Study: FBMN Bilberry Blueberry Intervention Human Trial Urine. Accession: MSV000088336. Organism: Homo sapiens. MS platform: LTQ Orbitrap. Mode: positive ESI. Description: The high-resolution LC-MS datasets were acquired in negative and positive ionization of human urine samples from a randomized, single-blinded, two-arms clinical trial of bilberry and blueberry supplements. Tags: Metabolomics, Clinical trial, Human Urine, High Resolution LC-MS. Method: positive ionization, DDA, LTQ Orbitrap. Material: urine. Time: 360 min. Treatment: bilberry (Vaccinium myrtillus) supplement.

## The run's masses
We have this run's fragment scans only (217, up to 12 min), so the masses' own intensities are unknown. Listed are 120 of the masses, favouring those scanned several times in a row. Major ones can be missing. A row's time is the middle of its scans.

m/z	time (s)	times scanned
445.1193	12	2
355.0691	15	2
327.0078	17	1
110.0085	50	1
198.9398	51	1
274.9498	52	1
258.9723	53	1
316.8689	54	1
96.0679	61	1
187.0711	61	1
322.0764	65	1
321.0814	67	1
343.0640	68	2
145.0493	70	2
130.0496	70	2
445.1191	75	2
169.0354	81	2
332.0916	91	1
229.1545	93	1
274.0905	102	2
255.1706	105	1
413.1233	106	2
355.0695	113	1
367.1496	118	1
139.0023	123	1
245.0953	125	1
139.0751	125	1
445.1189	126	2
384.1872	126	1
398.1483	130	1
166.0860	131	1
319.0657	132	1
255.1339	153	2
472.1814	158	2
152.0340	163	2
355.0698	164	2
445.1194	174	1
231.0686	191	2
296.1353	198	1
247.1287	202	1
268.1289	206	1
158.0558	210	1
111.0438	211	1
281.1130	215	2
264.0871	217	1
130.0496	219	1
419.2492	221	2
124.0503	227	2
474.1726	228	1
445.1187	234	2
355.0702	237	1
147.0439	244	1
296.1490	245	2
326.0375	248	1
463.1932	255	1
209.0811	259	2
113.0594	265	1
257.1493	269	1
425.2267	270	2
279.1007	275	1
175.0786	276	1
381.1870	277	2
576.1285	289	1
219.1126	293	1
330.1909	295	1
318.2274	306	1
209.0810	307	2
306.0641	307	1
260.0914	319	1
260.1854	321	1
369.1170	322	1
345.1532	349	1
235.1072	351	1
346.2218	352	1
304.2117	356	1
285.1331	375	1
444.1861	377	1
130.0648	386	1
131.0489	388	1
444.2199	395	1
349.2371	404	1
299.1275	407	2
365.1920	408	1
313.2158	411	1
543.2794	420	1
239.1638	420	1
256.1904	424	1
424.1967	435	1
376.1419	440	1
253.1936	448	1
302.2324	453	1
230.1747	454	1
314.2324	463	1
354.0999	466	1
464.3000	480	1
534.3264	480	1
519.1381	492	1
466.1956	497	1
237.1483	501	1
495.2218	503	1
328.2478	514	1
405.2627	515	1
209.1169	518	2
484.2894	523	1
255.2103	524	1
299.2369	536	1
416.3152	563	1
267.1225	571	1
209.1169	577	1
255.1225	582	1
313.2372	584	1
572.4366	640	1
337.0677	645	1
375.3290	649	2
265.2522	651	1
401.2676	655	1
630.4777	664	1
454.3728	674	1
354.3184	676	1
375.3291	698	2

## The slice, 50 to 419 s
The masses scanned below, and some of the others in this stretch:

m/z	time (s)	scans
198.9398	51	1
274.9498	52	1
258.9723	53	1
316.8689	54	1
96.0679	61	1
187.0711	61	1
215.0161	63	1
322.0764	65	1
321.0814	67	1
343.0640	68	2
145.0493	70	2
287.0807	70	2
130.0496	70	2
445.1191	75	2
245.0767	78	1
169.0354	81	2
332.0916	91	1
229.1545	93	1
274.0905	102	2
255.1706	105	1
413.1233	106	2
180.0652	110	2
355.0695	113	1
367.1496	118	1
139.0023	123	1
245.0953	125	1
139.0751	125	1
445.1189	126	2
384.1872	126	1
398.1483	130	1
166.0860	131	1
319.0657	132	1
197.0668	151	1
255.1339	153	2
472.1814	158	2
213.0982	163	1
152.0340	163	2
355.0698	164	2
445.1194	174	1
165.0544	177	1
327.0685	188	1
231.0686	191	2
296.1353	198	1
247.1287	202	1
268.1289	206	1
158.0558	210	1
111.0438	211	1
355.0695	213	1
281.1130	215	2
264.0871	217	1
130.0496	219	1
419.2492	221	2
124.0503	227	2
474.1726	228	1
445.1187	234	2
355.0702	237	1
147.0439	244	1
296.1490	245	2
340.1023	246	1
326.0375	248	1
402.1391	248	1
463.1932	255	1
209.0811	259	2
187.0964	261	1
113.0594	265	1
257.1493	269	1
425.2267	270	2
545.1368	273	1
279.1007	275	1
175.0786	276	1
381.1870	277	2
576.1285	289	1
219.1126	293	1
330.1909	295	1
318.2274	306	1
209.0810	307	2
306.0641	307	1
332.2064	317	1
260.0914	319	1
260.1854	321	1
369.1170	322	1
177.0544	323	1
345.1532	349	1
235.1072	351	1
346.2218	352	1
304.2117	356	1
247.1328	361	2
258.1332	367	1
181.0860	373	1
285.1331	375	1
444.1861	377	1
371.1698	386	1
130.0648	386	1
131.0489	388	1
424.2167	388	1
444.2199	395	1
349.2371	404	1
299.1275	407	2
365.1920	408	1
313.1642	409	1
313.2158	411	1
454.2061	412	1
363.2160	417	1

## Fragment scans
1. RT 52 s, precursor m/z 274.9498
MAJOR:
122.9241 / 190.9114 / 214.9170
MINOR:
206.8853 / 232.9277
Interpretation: Likely inorganic or metal-containing ion. Confidence 0.80.

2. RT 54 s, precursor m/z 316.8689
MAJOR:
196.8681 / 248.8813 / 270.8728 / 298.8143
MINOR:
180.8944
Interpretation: Likely inorganic or metal-containing ion. Confidence 0.65.

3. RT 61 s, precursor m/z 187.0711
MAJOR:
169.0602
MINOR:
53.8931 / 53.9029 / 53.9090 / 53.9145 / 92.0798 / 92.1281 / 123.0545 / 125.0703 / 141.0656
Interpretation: Ion C7H11N2O4+, likely [M+H]+ of C7H10N2O4; structure open. Confidence 0.87.
Assigned peaks:
123.0545 = C6H7N2O+
125.0703 = C6H9N2O+
141.0656 = C6H9N2O2+
169.0602 = C7H9N2O3+

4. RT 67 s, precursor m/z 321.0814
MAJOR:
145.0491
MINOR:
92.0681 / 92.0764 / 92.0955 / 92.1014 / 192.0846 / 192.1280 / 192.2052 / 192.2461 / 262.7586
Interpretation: Best ion formula, uncertain: C12H17O10+. Some main peaks are unassigned, so the spectrum may be mixed.

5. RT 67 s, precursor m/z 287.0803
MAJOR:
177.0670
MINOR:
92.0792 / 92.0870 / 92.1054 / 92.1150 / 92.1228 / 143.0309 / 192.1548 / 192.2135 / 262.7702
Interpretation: Best ion formula, uncertain: C9H21O6P2+. Confidence 0.58.
Assigned peaks:
177.0670 = C7H14O3P+
Structure candidates for C9H20O6P2 [M+H]+, most likely first:
CCC1(COP(C)(=O)OC)COP(C)(=O)OC1: 0.39
something else: 0.61

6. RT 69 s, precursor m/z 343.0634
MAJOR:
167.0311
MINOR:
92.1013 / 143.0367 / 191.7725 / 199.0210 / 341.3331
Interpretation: Ion C12H16NaO10+, likely [M+Na]+ of C12H16O10; structure open. Another ion of the same compound would help confirm this. Confidence 0.71.
Assigned peaks:
167.0311 = C6H8NaO4+
199.0210 = C6H8NaO6+

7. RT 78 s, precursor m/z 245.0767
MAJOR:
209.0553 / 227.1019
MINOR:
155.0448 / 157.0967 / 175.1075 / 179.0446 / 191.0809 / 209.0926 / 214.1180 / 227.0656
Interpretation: Tentatively Pseudouridine, O=c1[nH]cc(C2OC(CO)C(O)C2O)c(=O)[nH]1 or a related isomer (C9H12N2O6, [M+H]+). Confidence 0.52.
Assigned peaks:
155.0448 = C6H7N2O3+
157.0967 = C7H13N2O2+
179.0446 = C8H7N2O3+
209.0553 = C9H9N2O4+
227.0656 = C9H11N2O5+
Structure candidates for C9H12N2O6 [M+H]+, most likely first:
Pseudouridine, O=c1[nH]cc(C2OC(CO)C(O)C2O)c(=O)[nH]1: 0.38
5-(3,4,5-trihydroxyoxan-2-yl)-1H-pyrimidine-2,4-dione, O=c1[nH]cc(C2OCC(O)C(O)C2O)c(=O)[nH]1: 0.03
something else: 0.59

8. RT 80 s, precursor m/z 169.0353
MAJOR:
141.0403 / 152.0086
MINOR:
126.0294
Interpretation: Likely Uric acid, O=c1[nH]c(=O)c2[nH]c(O)nc2[nH]1 (C5H4N4O3, [M+H]+). Confidence 0.85. Class: Imidazopyrimidines.
Assigned peaks:
126.0294 = C4H4N3O2+
141.0403 = C4H5N4O2+
Structure candidates for C5H4N4O3 [M+H]+, most likely first:
Uric acid, O=c1[nH]c(=O)c2[nH]c(O)nc2[nH]1: 0.85
2,4-dihydro-1H-pyrazolo[4,3-d]pyrimidine-3,5,7-trione, O=c1[nH]c(=O)c2[nH][nH]c(=O)c2[nH]1: 0.04
something else: 0.11

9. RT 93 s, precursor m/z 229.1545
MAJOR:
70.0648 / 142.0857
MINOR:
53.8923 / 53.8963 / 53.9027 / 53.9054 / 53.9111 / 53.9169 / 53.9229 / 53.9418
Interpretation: Ion C11H21N2O3+, likely [M+H]+ of C11H20N2O3; structure open. Confidence 0.86. Class: Carboxylic acids and derivatives.
Assigned peaks:
70.0648 = C4H8N+
142.0857 = C7H12NO2+

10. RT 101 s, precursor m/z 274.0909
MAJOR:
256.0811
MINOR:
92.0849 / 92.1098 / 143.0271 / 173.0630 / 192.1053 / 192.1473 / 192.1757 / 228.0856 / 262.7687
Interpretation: Losses from the precursor: H2O to 256.0811, CH2O2 to 228.0856. Tentative formulas, best first: C11H16NO7+, score 0.34.

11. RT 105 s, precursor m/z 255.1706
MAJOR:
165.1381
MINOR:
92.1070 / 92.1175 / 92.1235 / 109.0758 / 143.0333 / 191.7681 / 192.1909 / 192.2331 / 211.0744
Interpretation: Tentative formulas, best first: C13H23N2O3+, score 0.10.

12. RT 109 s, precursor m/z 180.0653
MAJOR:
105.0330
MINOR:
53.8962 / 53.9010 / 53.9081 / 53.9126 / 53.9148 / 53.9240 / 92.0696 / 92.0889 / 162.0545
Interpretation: Tentatively Hippuric acid, O=C(O)CNC(=O)c1ccccc1 (C9H9NO3, [M+H]+). Some main peaks are unassigned, so the spectrum may be mixed.

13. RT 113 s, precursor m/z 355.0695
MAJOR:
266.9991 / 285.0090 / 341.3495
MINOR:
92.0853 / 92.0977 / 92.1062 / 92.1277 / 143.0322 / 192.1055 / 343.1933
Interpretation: Likely siloxane background ion. A better scan would help confirm this. Confidence 0.93.

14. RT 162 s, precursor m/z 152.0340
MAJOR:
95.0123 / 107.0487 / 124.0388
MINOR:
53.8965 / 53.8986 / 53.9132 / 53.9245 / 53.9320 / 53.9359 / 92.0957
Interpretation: Composition C7H6NO3+; not identified further. Confidence 0.99.
Assigned peaks:
95.0123 = C5H3O2+
124.0388 = C6H6NO2+

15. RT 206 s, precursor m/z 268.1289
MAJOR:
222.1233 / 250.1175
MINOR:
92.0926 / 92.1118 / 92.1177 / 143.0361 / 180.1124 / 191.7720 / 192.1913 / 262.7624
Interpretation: Ion C12H18N3O4+, likely [M+H]+ of C12H17N3O4; structure open. Some main peaks are unassigned, so the spectrum may be mixed.

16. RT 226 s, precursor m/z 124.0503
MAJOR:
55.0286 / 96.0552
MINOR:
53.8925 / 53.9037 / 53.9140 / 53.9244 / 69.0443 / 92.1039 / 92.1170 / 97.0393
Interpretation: Composition C5H6N3O+; not identified further. Confidence 0.96.
Assigned peaks:
55.0286 = C2H3N2+
69.0443 = C3H5N2+
96.0552 = C4H6N3+
97.0393 = C4H5N2O+

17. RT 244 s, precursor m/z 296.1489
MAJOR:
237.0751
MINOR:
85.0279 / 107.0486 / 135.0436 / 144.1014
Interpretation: Composition C15H22NO5+; not identified further. Confidence 1.00.
Assigned peaks:
85.0279 = C4H5O2+
107.0486 = C7H7O+
135.0436 = C8H7O2+
144.1014 = C7H14NO2+
237.0751 = C12H13O5+

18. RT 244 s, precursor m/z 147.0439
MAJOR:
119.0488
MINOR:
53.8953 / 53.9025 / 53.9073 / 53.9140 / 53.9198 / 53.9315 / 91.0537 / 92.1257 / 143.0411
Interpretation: Composition C9H7O2+; not identified further. Confidence 0.98.
Assigned peaks:
91.0537 = C7H7+
119.0488 = C8H7O+

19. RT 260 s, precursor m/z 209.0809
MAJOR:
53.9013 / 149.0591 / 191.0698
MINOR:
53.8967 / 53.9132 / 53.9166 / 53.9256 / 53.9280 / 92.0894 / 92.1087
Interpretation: Ion C11H13O4+, likely [M+H]+ of C11H12O4; structure open. Some main peaks are unassigned, so the spectrum may be mixed.

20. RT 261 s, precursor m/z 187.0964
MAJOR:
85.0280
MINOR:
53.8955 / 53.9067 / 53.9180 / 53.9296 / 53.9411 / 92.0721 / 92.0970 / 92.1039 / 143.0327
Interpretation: Best ion formula, uncertain: C9H15O4+. Confidence 0.89.
Assigned peaks:
85.0280 = C4H5O2+

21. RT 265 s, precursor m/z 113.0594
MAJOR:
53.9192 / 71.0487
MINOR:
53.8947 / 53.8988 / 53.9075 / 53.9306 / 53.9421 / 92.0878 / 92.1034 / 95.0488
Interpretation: Best ion formula, uncertain: C6H9O2+. Some main peaks are unassigned, so the spectrum may be mixed.

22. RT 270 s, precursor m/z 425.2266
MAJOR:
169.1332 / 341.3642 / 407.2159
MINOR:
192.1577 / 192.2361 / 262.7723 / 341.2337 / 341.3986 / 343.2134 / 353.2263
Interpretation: Losses from the precursor: H2O to 407.2159.

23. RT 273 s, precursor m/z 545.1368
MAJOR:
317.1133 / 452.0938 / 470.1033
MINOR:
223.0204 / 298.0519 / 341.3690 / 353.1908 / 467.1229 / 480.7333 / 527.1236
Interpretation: Ion C21H29N4O9S2+, likely [M+H]+ of C21H28N4O9S2; structure open. Confidence 0.83. Class: Carboxylic acids and derivatives.
Assigned peaks:
452.0938 = C19H22N3O6S2+
467.1229 = C19H23N4O8S+
470.1033 = C19H24N3O7S2+
527.1236 = C21H27N4O8S2+
Structure candidates for C21H28N4O9S2 [M+H]+, most likely first:
NC(CSSCC(NC(=O)CCC(NC(=O)Cc1ccccc1)C(=O)O)C(=O)NCC(=O)O)C(=O)O (in silico): 0.17
something else: 0.83

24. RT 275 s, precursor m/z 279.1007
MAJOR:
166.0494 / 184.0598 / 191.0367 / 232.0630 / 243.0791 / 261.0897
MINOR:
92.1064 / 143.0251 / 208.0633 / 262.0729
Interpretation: Ion C10H19N2O5S+, likely [M+H]+ of C10H18N2O5S; structure open. Confidence 0.96.
Assigned peaks:
166.0494 = C8H8NO3+
184.0598 = C8H10NO4+
191.0367 = C7H11O4S+
208.0633 = C7H14NO4S+
232.0630 = C9H14NO4S+
243.0791 = C10H15N2O3S+
261.0897 = C10H17N2O4S+
262.0729 = C10H16NO5S+

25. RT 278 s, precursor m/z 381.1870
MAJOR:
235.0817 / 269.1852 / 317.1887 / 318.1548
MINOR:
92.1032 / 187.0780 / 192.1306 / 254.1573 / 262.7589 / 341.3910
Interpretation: Tentative formulas, best first: C16H33N2O4S2+, score 0.23.

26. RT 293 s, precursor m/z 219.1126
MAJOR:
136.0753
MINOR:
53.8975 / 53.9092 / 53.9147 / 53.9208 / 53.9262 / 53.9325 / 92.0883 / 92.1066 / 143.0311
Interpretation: Ion C12H15N2O2+, likely [M+H]+ of C12H14N2O2; structure open. Some main peaks are unassigned, so the spectrum may be mixed.

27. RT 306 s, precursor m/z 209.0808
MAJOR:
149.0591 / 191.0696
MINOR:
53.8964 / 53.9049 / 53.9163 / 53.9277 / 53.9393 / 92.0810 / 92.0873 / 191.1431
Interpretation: Composition C11H13O4+; not identified further. Confidence 1.00.
Assigned peaks:
149.0591 = C9H9O2+
191.0696 = C11H11O3+

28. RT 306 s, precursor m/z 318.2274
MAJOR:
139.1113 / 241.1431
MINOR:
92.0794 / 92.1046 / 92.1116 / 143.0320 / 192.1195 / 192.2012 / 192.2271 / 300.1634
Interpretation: Best ion formula, uncertain: C16H32NO5+. A better scan would help confirm this. Confidence 0.79.
Assigned peaks:
139.1113 = C9H15O+
241.1431 = C13H21O4+

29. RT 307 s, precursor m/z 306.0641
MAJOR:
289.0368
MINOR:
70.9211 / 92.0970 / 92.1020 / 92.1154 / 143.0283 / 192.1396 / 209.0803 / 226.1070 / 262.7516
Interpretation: Losses from the precursor: NH3 to 289.0368, SO3 to 226.1070. Tentative formulas, best first: C11H16NO7S+, score 0.28.

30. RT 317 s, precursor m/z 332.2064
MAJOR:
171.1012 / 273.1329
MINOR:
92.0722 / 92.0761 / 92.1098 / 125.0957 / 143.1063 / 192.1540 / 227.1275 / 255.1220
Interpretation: Best ion formula, uncertain: C16H30NO6+. Confidence 0.81.
Assigned peaks:
125.0957 = C8H13O+
143.1063 = C8H15O2+
171.1012 = C9H15O3+
227.1275 = C12H19O4+
255.1220 = C13H19O5+
273.1329 = C13H21O6+

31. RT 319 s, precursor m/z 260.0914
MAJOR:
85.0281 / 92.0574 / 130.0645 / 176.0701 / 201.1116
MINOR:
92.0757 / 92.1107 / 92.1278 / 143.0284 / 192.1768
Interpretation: Best ion formula, uncertain: C14H14NO4+. Some main peaks are unassigned, so the spectrum may be mixed.

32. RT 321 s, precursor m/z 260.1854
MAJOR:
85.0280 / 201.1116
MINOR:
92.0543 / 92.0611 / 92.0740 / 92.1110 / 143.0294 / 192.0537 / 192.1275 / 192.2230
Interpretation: Composition C13H26NO4+; not identified further. Confidence 0.99. Class: Fatty Acyls.
Assigned peaks:
85.0280 = C4H5O2+
92.0611 = C7H8+•
201.1116 = C10H17O4+

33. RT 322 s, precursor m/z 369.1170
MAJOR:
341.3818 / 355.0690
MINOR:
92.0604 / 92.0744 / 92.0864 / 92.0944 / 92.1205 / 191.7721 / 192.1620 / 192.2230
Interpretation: Best ion formula, uncertain: C17H21O9+. A better scan would help confirm this. Some main peaks are unassigned, so the spectrum may be mixed.

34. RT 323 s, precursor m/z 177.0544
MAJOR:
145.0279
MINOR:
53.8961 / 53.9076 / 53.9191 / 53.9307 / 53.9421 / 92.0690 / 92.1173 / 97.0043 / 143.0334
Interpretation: Ion C10H9O3+, likely [M+H]+ of C10H8O3; structure open. Confidence 0.82.
Assigned peaks:
145.0279 = C9H5O2+

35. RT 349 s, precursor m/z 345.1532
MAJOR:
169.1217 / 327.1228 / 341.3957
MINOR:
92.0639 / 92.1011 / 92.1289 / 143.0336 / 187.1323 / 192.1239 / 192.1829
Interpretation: Losses from the precursor: C6H8O6 to 169.1217.

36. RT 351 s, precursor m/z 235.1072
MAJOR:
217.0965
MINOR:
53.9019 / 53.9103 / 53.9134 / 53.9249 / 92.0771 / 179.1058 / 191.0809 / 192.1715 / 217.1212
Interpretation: Composition C12H15N2O3+; not identified further. Confidence 0.93.
Assigned peaks:
179.1058 = C11H15O2+
191.0809 = C10H11N2O2+
217.0965 = C12H13N2O2+

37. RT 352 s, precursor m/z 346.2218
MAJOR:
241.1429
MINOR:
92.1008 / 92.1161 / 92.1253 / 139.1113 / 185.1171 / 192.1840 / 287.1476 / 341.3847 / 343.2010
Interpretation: Best ion formula, uncertain: C17H32NO6+. Confidence 0.78.
Assigned peaks:
139.1113 = C9H15O+
185.1171 = C10H17O3+
241.1429 = C13H21O4+
287.1476 = C14H23O6+

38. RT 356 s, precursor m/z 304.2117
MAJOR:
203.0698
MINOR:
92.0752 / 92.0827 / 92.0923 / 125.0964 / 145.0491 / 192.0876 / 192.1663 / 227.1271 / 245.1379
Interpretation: Best ion formula, uncertain: C15H30NO5+. Some main peaks are unassigned, so the spectrum may be mixed.

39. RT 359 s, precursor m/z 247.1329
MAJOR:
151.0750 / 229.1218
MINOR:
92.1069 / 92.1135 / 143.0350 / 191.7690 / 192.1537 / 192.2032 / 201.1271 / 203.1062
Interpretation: Composition C15H19O3+; not identified further. Confidence 1.00.
Assigned peaks:
151.0750 = C9H11O2+
201.1271 = C14H17O+
203.1062 = C13H15O2+
229.1218 = C15H17O2+
Structure candidates for C15H20O4 [M+H-H2O]+, most likely first:
Gamma-CEHC, Cc1c(O)cc2c(c1C)OC(C)(CCC(=O)O)CC2: 0.13
something else: 0.87

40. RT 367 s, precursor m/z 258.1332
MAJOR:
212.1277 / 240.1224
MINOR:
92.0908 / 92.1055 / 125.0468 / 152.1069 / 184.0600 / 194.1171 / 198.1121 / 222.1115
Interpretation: Ion C12H20NO5+, likely [M+H]+ of C12H19NO5; structure open. Confidence 0.85. Class: Carboxylic acids and derivatives.
Assigned peaks:
152.1069 = C9H14NO+
184.0600 = C8H10NO4+
194.1171 = C11H16NO2+
198.1121 = C10H16NO3+
212.1277 = C11H18NO3+
222.1115 = C12H16NO3+
240.1224 = C12H18NO4+

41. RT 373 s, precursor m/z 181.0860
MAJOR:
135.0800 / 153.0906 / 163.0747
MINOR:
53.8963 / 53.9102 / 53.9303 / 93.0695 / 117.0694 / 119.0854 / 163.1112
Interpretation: Composition C10H13O3+; not identified further. Confidence 0.99.
Assigned peaks:
93.0695 = C7H9+
117.0694 = C9H9+
119.0854 = C9H11+
135.0800 = C9H11O+
153.0906 = C9H13O2+
163.0747 = C10H11O2+

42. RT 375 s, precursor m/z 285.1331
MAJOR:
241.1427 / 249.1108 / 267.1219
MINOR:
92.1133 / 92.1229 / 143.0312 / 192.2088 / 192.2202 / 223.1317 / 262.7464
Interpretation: Composition C14H21O6+; not identified further. A better scan would help confirm this. Confidence 0.91.
Assigned peaks:
223.1317 = C13H19O3+
241.1427 = C13H21O4+
249.1108 = C14H17O4+
267.1219 = C14H19O5+

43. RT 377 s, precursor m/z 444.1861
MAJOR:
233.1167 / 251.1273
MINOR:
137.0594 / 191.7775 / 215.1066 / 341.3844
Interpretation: Best ion formula, uncertain: C20H30NO10+. A better scan would help confirm this. Confidence 0.77.
Assigned peaks:
137.0594 = C8H9O2+
215.1066 = C14H15O2+
233.1167 = C14H17O3+
251.1273 = C14H19O4+

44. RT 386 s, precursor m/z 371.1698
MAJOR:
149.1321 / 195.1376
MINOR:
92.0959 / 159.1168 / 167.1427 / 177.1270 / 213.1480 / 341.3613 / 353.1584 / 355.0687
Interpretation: Composition C18H27O8+; not identified further. Confidence 1.00.
Assigned peaks:
149.1321 = C11H17+
159.1168 = C12H15+
167.1427 = C11H19O+
177.1270 = C12H17O+
195.1376 = C12H19O2+
213.1480 = C12H21O3+
353.1584 = C18H25O7+

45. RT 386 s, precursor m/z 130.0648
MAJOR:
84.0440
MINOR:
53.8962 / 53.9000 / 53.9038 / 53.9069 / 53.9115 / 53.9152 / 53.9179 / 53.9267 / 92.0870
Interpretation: Best ion formula, uncertain: C9H8N+. May be an in-source fragment. Some main peaks are unassigned, so the spectrum may be mixed.

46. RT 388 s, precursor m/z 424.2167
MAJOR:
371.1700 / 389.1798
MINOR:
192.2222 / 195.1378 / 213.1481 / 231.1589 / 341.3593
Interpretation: Ion C18H34NO10+, likely [M+NH4]+ of C18H30O10; structure open. Confidence 0.93.
Assigned peaks:
195.1378 = C12H19O2+
213.1481 = C12H21O3+
231.1589 = C12H23O4+
371.1700 = C18H27O8+
389.1798 = C18H29O9+

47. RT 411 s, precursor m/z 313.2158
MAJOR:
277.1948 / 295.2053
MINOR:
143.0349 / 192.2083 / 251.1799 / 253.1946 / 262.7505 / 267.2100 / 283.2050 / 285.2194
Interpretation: Composition C21H29O2+; not identified further. Confidence 1.00.
Assigned peaks:
253.1946 = C19H25+
267.2100 = C20H27+
277.1948 = C21H25+
283.2050 = C20H27O+
295.2053 = C21H27O+

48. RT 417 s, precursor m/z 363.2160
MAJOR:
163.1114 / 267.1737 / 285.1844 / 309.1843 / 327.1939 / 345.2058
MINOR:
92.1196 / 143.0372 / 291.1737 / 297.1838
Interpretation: Ion C21H31O5+, likely [M+H]+ of C21H30O5; structure open. Confidence 0.93. Class: Steroids and steroid derivatives.
Assigned peaks:
163.1114 = C11H15O+
267.1737 = C19H23O+
285.1844 = C19H25O2+
291.1737 = C21H23O+
297.1838 = C20H25O2+
309.1843 = C21H25O2+
327.1939 = C21H27O3+
345.2058 = C21H29O4+
Structure candidates for C21H30O5 [M+H]+, most likely first:
CC12CCC(=O)C=C1CCC1C2C(=O)CC2(C)C1CCC2(O)C(O)CO: 0.18
CC12CCC(=O)C=C1CCC1C2C(O)CC23COC(O)(CO)C2CCC13: 0.08
CC12CCC(=O)C=C1CCC1C2C(O)CC2(C)C1CCC21OC1(O)CO: 0.06
CC12CCC(=O)C=C1CCC1C2C(=O)CC2(C)C(C(O)CO)CCC12O: 0.05
something else: 0.63

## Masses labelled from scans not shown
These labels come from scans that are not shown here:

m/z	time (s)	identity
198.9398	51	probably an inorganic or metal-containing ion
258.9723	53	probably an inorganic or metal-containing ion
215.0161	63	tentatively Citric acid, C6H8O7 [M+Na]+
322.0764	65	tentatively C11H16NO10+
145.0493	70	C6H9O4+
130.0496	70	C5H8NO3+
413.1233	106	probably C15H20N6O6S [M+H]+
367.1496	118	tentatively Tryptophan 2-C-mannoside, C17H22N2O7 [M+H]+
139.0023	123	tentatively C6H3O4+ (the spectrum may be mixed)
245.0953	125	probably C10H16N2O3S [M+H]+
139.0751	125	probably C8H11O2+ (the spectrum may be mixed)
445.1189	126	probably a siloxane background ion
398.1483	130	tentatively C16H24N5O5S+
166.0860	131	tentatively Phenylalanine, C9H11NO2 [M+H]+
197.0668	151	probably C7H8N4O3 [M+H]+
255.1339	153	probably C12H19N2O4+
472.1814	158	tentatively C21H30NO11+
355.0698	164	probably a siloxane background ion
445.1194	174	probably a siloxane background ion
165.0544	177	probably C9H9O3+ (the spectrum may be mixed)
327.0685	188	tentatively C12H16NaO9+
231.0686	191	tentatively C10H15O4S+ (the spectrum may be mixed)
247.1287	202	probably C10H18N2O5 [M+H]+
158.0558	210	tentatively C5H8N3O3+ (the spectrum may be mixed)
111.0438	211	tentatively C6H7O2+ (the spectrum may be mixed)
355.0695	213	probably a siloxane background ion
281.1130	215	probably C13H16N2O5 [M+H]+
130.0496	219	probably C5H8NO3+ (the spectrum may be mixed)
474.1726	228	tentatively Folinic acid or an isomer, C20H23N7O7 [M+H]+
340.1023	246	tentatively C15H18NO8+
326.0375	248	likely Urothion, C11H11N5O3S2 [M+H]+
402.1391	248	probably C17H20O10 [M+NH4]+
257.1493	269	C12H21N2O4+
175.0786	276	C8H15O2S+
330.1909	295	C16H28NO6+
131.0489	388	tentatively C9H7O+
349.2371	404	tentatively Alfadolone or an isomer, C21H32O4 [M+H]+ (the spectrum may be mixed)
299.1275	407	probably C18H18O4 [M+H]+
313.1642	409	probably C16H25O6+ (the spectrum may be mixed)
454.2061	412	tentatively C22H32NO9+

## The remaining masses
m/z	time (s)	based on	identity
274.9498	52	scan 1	probably an inorganic or metal-containing ion
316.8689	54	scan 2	probably an inorganic or metal-containing ion
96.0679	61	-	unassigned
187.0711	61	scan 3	probably C7H10N2O4 [M+H]+
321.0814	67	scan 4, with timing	probably [M+H]+ of the molecule that gives 343.0640 (C12H16O10)
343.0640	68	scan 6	probably C12H16O10 [M+Na]+
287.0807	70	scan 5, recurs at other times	tentatively C9H21O6P2+ (perhaps background, or a peak's tail)
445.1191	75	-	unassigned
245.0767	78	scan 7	tentatively Pseudouridine or an isomer, C9H12N2O6 [M+H]+
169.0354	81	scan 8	likely Uric acid, C5H4N4O3 [M+H]+
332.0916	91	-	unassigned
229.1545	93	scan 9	probably C11H20N2O3 [M+H]+
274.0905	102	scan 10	unassigned
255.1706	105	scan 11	unassigned
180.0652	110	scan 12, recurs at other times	tentatively Hippuric acid, C9H9NO3 [M+H]+ (the spectrum may be mixed) (perhaps background, or a peak's tail)
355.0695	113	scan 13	probably a siloxane background ion
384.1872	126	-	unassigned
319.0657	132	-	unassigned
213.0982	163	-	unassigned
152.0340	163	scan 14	C7H6NO3+
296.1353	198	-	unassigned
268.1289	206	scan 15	probably C12H17N3O4 [M+H]+ (the spectrum may be mixed)
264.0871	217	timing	probably [M+H-NH3]+ of the molecule that gives 281.1130 (C13H16N2O5)
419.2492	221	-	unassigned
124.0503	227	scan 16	C5H6N3O+
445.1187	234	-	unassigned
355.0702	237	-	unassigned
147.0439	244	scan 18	C9H7O2+
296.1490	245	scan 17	C15H22NO5+
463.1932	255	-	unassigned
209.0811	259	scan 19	probably C11H12O4 [M+H]+ (the spectrum may be mixed)
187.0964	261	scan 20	tentatively C9H15O4+
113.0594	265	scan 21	tentatively C6H9O2+ (the spectrum may be mixed)
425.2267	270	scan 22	unassigned
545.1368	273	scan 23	probably C21H28N4O9S2 [M+H]+
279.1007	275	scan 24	probably C10H18N2O5S [M+H]+
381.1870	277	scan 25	unassigned
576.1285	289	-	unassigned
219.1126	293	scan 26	probably C12H14N2O2 [M+H]+ (the spectrum may be mixed)
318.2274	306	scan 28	tentatively C16H32NO5+
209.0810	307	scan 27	C11H13O4+
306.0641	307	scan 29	unassigned
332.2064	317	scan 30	tentatively C16H30NO6+
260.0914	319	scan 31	tentatively C14H14NO4+ (the spectrum may be mixed)
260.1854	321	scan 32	C13H26NO4+
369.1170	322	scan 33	tentatively C17H21O9+ (the spectrum may be mixed)
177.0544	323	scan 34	probably C10H8O3 [M+H]+
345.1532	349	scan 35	unassigned
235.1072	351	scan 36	C12H15N2O3+
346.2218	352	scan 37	tentatively C17H32NO6+
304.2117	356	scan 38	tentatively C15H30NO5+ (the spectrum may be mixed)
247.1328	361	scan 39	C15H19O3+
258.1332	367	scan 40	probably C12H19NO5 [M+H]+
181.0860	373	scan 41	C10H13O3+
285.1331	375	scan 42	probably C14H21O6+
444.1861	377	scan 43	tentatively C20H30NO10+
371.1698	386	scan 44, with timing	probably [M+H-2H2O]+ of the molecule that gives 424.2167 (C18H30O10)
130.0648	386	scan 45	tentatively C9H8N+ (the spectrum may be mixed)
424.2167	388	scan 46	probably C18H30O10 [M+NH4]+
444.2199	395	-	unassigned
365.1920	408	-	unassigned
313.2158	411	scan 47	C21H29O2+
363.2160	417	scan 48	probably C21H30O5 [M+H]+

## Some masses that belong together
- At 68 s, 2 masses probably come from one molecule, C12H16O10: 343.0640 [M+Na]+ and 321.0814 [M+H]+.
- At 215 s, 2 masses probably come from one molecule, C13H16N2O5: 281.1130 [M+H]+ and 264.0871 [M+H-NH3]+.
- At 388 s, 2 masses probably come from one molecule, C18H30O10: 424.2167 [M+NH4]+ and 371.1698 [M+H-2H2O]+.